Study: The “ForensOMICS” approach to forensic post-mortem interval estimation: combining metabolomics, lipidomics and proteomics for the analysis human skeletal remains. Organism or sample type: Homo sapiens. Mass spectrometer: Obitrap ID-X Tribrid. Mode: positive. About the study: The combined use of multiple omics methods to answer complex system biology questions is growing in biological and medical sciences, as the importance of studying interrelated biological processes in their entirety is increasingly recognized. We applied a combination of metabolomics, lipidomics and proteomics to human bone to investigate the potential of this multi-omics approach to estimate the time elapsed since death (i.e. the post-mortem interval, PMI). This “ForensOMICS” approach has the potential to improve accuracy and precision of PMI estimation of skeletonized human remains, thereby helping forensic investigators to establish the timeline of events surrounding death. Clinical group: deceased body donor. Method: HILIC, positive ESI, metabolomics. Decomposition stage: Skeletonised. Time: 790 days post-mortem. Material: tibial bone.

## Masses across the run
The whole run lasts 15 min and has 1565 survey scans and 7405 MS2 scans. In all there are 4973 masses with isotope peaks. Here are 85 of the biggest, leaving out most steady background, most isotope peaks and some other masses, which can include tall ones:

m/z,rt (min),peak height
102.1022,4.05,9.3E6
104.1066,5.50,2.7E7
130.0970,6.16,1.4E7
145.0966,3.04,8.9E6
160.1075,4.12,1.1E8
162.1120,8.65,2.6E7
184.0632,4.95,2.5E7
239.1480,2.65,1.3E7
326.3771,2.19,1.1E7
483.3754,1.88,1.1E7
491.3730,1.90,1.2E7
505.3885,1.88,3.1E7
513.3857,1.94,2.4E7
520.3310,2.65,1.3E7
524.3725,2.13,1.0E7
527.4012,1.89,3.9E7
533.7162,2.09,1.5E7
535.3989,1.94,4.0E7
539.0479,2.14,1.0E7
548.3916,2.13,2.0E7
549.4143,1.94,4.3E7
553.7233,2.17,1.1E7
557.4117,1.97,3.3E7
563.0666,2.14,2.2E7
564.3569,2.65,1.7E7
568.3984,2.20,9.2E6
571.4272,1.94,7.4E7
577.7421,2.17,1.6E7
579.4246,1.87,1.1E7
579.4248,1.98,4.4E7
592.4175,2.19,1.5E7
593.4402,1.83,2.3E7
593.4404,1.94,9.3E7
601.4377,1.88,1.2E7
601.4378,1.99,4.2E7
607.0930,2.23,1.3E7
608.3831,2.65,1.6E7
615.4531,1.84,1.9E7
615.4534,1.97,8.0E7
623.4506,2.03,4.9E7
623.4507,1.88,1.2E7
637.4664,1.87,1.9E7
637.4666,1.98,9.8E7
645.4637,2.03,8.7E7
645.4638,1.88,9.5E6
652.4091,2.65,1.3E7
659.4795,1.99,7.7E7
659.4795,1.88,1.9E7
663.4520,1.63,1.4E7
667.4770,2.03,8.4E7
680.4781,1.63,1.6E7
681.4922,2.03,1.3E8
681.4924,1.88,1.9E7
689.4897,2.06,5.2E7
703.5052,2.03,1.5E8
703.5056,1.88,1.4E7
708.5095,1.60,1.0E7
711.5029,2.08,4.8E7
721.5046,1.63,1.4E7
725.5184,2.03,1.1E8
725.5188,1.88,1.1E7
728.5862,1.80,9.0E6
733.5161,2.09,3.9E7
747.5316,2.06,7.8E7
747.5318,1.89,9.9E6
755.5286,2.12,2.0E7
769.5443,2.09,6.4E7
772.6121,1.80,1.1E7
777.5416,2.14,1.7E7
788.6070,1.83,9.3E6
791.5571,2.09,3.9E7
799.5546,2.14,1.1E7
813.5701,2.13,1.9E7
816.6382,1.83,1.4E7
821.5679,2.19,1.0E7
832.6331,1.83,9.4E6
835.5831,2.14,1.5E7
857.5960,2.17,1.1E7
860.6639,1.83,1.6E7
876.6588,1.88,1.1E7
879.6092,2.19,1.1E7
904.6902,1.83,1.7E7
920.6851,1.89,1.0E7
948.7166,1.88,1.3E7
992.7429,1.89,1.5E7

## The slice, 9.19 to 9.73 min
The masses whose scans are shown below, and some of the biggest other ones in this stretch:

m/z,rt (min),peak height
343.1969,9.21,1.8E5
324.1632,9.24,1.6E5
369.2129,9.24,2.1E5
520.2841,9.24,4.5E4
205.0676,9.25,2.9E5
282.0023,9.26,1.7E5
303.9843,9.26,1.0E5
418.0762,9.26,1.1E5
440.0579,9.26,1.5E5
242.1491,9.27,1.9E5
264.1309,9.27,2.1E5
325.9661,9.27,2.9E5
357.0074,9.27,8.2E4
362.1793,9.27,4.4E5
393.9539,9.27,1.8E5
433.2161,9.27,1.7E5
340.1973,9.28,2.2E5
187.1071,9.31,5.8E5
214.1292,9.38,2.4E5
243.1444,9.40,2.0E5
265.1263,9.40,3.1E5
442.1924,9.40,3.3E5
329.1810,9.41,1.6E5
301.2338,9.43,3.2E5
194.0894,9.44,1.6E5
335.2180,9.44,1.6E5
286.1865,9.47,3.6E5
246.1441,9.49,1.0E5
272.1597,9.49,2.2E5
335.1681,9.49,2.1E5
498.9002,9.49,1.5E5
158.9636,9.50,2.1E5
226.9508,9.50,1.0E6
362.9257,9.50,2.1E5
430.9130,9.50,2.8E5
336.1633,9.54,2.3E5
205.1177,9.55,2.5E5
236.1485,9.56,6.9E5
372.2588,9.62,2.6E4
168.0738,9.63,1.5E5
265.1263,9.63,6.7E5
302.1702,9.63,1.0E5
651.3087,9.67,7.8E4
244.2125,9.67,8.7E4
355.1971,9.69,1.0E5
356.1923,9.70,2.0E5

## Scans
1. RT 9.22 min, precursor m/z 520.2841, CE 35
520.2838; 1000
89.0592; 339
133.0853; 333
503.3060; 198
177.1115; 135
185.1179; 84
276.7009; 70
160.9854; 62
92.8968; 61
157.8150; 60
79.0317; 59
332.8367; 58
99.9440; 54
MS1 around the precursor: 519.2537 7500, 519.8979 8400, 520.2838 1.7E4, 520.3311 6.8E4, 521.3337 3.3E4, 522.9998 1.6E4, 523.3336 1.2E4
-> Not annotated. The spectrum may be mixed.

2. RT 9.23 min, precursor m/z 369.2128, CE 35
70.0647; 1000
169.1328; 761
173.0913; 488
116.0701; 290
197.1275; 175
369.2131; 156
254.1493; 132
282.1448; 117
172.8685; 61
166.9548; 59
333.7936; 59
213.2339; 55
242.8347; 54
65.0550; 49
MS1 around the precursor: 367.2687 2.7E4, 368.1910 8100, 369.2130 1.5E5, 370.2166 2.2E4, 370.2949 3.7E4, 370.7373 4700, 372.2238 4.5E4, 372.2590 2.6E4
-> Likely Pro-Val-Gly-Pro, CC(C)C(NC(=O)C1CCCN1)C(=O)NCC(=O)N1CCCC1C(=O)O or a close isomer (C17H28N4O5, [M+H]+). Likely class: Polypeptides.
Annotated peaks: 369.2131: C17H29N4O5+ (precursor); 282.1448: C15H22O5+•; 254.1493: C12H20N3O3+ loss of C5H9NO2; 197.1275: C10H17N2O2+ loss of C7H12N2O3; 173.0913: C7H13N2O3+ loss of C10H16N2O2; 169.1328: C9H17N2O+; 116.0701: C5H10NO2+; 70.0647: C4H8N+

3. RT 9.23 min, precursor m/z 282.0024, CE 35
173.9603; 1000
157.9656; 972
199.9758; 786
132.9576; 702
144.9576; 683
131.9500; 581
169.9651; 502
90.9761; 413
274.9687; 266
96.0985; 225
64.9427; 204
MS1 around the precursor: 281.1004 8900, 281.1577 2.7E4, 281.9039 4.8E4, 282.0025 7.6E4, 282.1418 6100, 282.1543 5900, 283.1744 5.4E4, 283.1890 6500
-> Likely inorganic or metal-containing ion.

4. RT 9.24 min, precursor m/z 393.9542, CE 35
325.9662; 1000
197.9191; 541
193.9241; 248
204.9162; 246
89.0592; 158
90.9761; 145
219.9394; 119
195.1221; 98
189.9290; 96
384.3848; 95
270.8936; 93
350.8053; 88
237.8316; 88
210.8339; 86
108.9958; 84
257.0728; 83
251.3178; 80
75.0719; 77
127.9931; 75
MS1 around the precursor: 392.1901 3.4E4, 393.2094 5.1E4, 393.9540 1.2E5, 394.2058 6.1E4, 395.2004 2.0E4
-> Likely inorganic or metal-containing ion.

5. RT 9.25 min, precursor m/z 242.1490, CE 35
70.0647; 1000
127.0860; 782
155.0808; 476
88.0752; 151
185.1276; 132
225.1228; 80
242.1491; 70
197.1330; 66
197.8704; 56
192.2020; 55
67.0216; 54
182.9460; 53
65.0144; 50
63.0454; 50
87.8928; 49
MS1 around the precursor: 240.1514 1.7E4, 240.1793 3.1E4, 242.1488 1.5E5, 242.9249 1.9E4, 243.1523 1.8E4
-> Tentatively NCC(=O)N1CCCC1C(=O)N1CCOCC1 or a related isomer (C11H19N3O3, [M+H]+). Likely class: Carboxylic acids and derivatives.
Annotated peaks: 242.1491: C11H20N3O3+ (precursor); 225.1228: C11H17N2O3+ loss of NH3; 185.1276: C9H17N2O2+ loss of C2H3NO; 155.0808: C7H11N2O2+ loss of C4H9NO; 127.0860: C6H11N2O+ loss of C5H9NO2; 88.0752: C4H10NO+ loss of C7H10N2O2; 70.0647: C4H8N+ loss of C7H12N2O3

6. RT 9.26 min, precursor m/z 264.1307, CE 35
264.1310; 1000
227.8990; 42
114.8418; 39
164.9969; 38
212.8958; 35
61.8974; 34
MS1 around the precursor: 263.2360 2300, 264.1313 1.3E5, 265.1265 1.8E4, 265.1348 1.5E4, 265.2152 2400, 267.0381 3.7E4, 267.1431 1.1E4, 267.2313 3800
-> Ion formula C11H19N3NaO3+; adduct and structure open. This ion alone may not settle the call.

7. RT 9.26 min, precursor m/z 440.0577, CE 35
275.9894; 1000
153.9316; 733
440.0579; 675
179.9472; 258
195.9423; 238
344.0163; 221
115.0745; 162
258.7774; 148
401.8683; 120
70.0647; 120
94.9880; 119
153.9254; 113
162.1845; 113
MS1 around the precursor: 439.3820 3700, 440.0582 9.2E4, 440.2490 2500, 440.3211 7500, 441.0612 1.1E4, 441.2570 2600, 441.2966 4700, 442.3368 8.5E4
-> No confident match or formula.

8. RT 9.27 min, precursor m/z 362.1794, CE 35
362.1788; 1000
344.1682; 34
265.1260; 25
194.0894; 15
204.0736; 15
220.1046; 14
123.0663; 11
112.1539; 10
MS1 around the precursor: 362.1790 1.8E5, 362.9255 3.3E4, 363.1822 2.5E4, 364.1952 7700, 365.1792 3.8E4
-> Ion formula probably C15H25N5NaO4+. This scan alone may not settle the call.
Annotated peaks: 362.1788: C15H25N5NaO4+ (precursor); 344.1682: C15H23N5NaO3+ loss of H2O; 265.1260: C10H18N4NaO3+ loss of C5H7NO; 220.1046: C9H15N3NaO2+ loss of C6H10N2O2; 204.0736: C8H11N3NaO2+ loss of C7H14N2O2; 194.0894: C7H13N3NaO2+ loss of C8H12N2O2; 123.0663: C5H7N4+
Ranked candidates for C15H25N5O4 [M+Na]+: CC(NC(=O)C1CCCN1)C(=O)N1CCCC1C(=O)NCC(N)=O (in silico), p=0.12; something else, p=0.88

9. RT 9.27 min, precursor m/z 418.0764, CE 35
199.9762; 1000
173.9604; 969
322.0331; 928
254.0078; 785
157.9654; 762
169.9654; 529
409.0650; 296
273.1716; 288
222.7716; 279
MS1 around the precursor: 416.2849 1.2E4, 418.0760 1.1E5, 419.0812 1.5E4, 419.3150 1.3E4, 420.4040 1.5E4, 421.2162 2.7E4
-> Likely iron adduct ion: FeC12H26O12+.

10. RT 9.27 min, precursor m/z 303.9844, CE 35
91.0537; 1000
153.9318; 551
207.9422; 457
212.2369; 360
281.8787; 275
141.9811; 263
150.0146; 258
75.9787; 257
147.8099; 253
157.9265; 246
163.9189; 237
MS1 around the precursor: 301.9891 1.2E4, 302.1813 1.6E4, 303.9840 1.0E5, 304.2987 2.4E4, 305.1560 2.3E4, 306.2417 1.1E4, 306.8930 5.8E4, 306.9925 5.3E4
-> Likely inorganic or metal-containing ion.

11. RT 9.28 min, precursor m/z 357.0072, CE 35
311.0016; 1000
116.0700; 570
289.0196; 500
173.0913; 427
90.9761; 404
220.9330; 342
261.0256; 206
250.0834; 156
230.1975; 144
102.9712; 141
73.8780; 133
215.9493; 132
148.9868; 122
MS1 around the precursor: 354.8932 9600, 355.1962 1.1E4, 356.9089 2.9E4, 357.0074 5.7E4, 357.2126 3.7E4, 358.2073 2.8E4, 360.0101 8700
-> Precursor loses CH2O2 to 311.0016. The spectrum may be mixed.

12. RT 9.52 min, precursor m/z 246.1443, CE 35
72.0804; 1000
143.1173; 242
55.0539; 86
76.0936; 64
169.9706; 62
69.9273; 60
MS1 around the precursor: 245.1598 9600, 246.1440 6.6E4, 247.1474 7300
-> Likely formula C10H19N3O4 ([M+H]+, ion C10H20N3O4+).
Annotated peaks: 143.1173: C7H15N2O+ loss of C3H5NO3; 72.0804: C4H10N+ loss of C6H10N2O4; 55.0539: C4H7+ loss of C6H13N3O4
Ranked candidates for C10H19N3O4 [M+H]+: Ala-Val-Gly, CC(N)C(=O)NC(C(=O)NCC(=O)O)C(C)C, p=0.11; something else, p=0.89

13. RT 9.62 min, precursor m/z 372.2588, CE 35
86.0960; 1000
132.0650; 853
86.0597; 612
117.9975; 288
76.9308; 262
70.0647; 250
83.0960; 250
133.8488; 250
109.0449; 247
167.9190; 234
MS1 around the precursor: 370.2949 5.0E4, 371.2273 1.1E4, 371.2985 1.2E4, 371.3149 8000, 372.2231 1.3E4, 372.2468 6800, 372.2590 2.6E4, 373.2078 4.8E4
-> Unknown.

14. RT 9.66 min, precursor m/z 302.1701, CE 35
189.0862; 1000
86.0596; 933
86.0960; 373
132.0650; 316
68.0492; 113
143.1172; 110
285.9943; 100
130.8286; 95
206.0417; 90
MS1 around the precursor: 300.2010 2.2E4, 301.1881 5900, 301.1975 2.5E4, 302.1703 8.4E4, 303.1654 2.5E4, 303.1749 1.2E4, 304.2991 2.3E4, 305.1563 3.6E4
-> Likely formula C13H23N3O5 ([M+H]+, ion C13H24N3O5+). Likely class: Carboxylic acids and derivatives.
Annotated peaks: 189.0862: C7H13N2O4+ loss of C6H11NO; 143.1172: C7H15N2O+ loss of C6H9NO4; 132.0650: C5H10NO3+ loss of C8H14N2O2; 86.0960: C5H12N+; 86.0596: C4H8NO+; 68.0492: C4H6N+
Ranked candidates for C13H23N3O5 [M+H]+: CC(C)CC(N)C(=O)N1CC(O)CC1C(=O)NCC(=O)O (in silico), p=0.09; CCC(C)C(N)C(=O)N1CC(O)CC1C(=O)NCC(=O)O (in silico), p=0.06; something else, p=0.85

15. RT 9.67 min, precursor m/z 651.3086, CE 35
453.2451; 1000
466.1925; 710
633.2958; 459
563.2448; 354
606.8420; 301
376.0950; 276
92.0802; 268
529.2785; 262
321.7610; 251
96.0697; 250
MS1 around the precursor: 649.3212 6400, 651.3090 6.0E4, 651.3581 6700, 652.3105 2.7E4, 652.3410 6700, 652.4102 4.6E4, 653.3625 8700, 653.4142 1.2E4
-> C36H45ClFN4O4+ fits the precursor's mass; [M+H]+ of C36H44ClFN4O4. Structure not assigned.
Annotated peaks: 633.2958: C36H43ClFN4O3+ loss of H2O; 563.2448: C33H37ClFN2O3+ loss of C3H8N2O; 466.1925: C28H30ClFNO2+ loss of C8H15N3O2; 453.2451: C28H35ClFN2+ loss of C8H10N2O4

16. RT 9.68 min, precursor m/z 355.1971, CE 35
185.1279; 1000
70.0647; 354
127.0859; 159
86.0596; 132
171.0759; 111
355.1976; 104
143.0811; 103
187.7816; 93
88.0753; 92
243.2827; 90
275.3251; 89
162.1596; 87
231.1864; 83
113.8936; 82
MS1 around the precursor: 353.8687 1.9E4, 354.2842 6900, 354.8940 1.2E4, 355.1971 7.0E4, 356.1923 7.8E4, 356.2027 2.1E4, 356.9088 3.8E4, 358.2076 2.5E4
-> Likely formula C16H26N4O5 ([M+H]+, ion C16H27N4O5+). Likely class: Carboxylic acids and derivatives.
Annotated peaks: 355.1976: C16H27N4O5+ (precursor); 185.1279: C9H17N2O2+ loss of C7H10N2O3; 171.0759: C7H11N2O3+ loss of C9H16N2O2; 162.1596: C7H20N3O+ loss of C9H7NO4; 143.0811: C6H11N2O2+; 127.0859: C6H11N2O+; 88.0753: C4H10NO+; 86.0596: C4H8NO+; 70.0647: C4H8N+
Ranked candidates for C16H26N4O5 [M+H]+: O=C(NCC(=O)N1CCCC1C(=O)N1CCOCC1)C1CC(O)CN1 (in silico), p=0.13; something else, p=0.87

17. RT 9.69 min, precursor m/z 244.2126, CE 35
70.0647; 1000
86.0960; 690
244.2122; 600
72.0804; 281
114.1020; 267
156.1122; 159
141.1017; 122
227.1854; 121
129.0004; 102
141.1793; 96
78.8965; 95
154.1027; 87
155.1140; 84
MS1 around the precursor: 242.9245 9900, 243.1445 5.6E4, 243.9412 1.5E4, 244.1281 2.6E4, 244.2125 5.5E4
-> Likely formula C11H25N5O ([M+H]+, ion C11H26N5O+). Likely class: Carboxylic acids and derivatives.
Annotated peaks: 244.2122: C11H26N5O+ (precursor); 227.1854: C11H23N4O+ loss of NH3; 156.1122: C7H14N3O+ loss of C4H12N2; 141.1017: C7H13N2O+ loss of C4H13N3; 114.1020: C5H12N3+ loss of C6H14N2O; 86.0960: C5H12N+ loss of C6H14N4O; 72.0804: C4H10N+ loss of C7H16N4O; 70.0647: C4H8N+ loss of C7H18N4O
Ranked candidates for C11H25N5O [M+H]+: CC(C)CC(N)C(=O)NCCCCNC(=N)N (in silico), p=0.07; CCC(C)C(N)C(=O)NCCCCNC(=N)N (in silico), p=0.06; something else, p=0.87

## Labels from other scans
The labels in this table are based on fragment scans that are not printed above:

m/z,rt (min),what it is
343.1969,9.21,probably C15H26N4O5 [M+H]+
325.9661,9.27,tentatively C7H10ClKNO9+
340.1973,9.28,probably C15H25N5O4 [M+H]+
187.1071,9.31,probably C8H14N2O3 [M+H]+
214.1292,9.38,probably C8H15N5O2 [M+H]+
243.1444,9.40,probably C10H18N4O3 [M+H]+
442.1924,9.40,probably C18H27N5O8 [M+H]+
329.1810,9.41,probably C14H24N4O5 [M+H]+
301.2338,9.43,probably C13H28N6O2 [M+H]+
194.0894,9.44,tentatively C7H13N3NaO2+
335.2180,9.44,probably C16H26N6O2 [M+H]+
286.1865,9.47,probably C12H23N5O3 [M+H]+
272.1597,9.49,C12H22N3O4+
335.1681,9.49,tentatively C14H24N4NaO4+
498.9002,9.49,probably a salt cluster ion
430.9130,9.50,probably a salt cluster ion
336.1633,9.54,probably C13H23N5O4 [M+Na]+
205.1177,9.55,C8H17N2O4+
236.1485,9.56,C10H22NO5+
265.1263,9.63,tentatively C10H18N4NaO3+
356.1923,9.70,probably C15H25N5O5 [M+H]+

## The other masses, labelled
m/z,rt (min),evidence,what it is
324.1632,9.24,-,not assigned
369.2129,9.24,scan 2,"likely Pro-Val-Gly-Pro or an isomer, C17H28N4O5 [M+H]+"
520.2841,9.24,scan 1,not assigned
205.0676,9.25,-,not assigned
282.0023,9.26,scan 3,probably an inorganic or metal-containing ion
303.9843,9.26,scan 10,probably an inorganic or metal-containing ion
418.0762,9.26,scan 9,probably an iron adduct ion
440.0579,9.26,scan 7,not assigned
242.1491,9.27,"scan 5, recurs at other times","tentatively NCC(=O)N1CCCC1C(=O)N1CCOCC1 or an isomer, C11H19N3O3 [M+H]+ (perhaps background, or a peak's tail)"
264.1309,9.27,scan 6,probably C11H19N3NaO3+
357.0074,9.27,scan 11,not assigned
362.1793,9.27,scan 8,tentatively C15H25N5NaO4+
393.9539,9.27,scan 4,probably an inorganic or metal-containing ion
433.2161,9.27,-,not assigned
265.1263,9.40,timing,probably [M+Na]+ of the molecule that gives 243.1444 (C10H18N4O3)
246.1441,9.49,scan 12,probably C10H19N3O4 [M+H]+
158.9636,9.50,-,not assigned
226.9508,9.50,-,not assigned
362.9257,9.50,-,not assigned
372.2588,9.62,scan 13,not assigned
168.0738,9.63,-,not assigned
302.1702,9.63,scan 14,probably C13H23N3O5 [M+H]+
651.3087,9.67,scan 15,probably C36H44ClFN4O4 [M+H]+
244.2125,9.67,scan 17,probably C11H25N5O [M+H]+
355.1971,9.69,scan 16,probably C16H26N4O5 [M+H]+

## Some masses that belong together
- At 9.40 min, 2 masses probably come from one molecule, C10H18N4O3: 243.1444 [M+H]+ and 265.1263 [M+Na]+.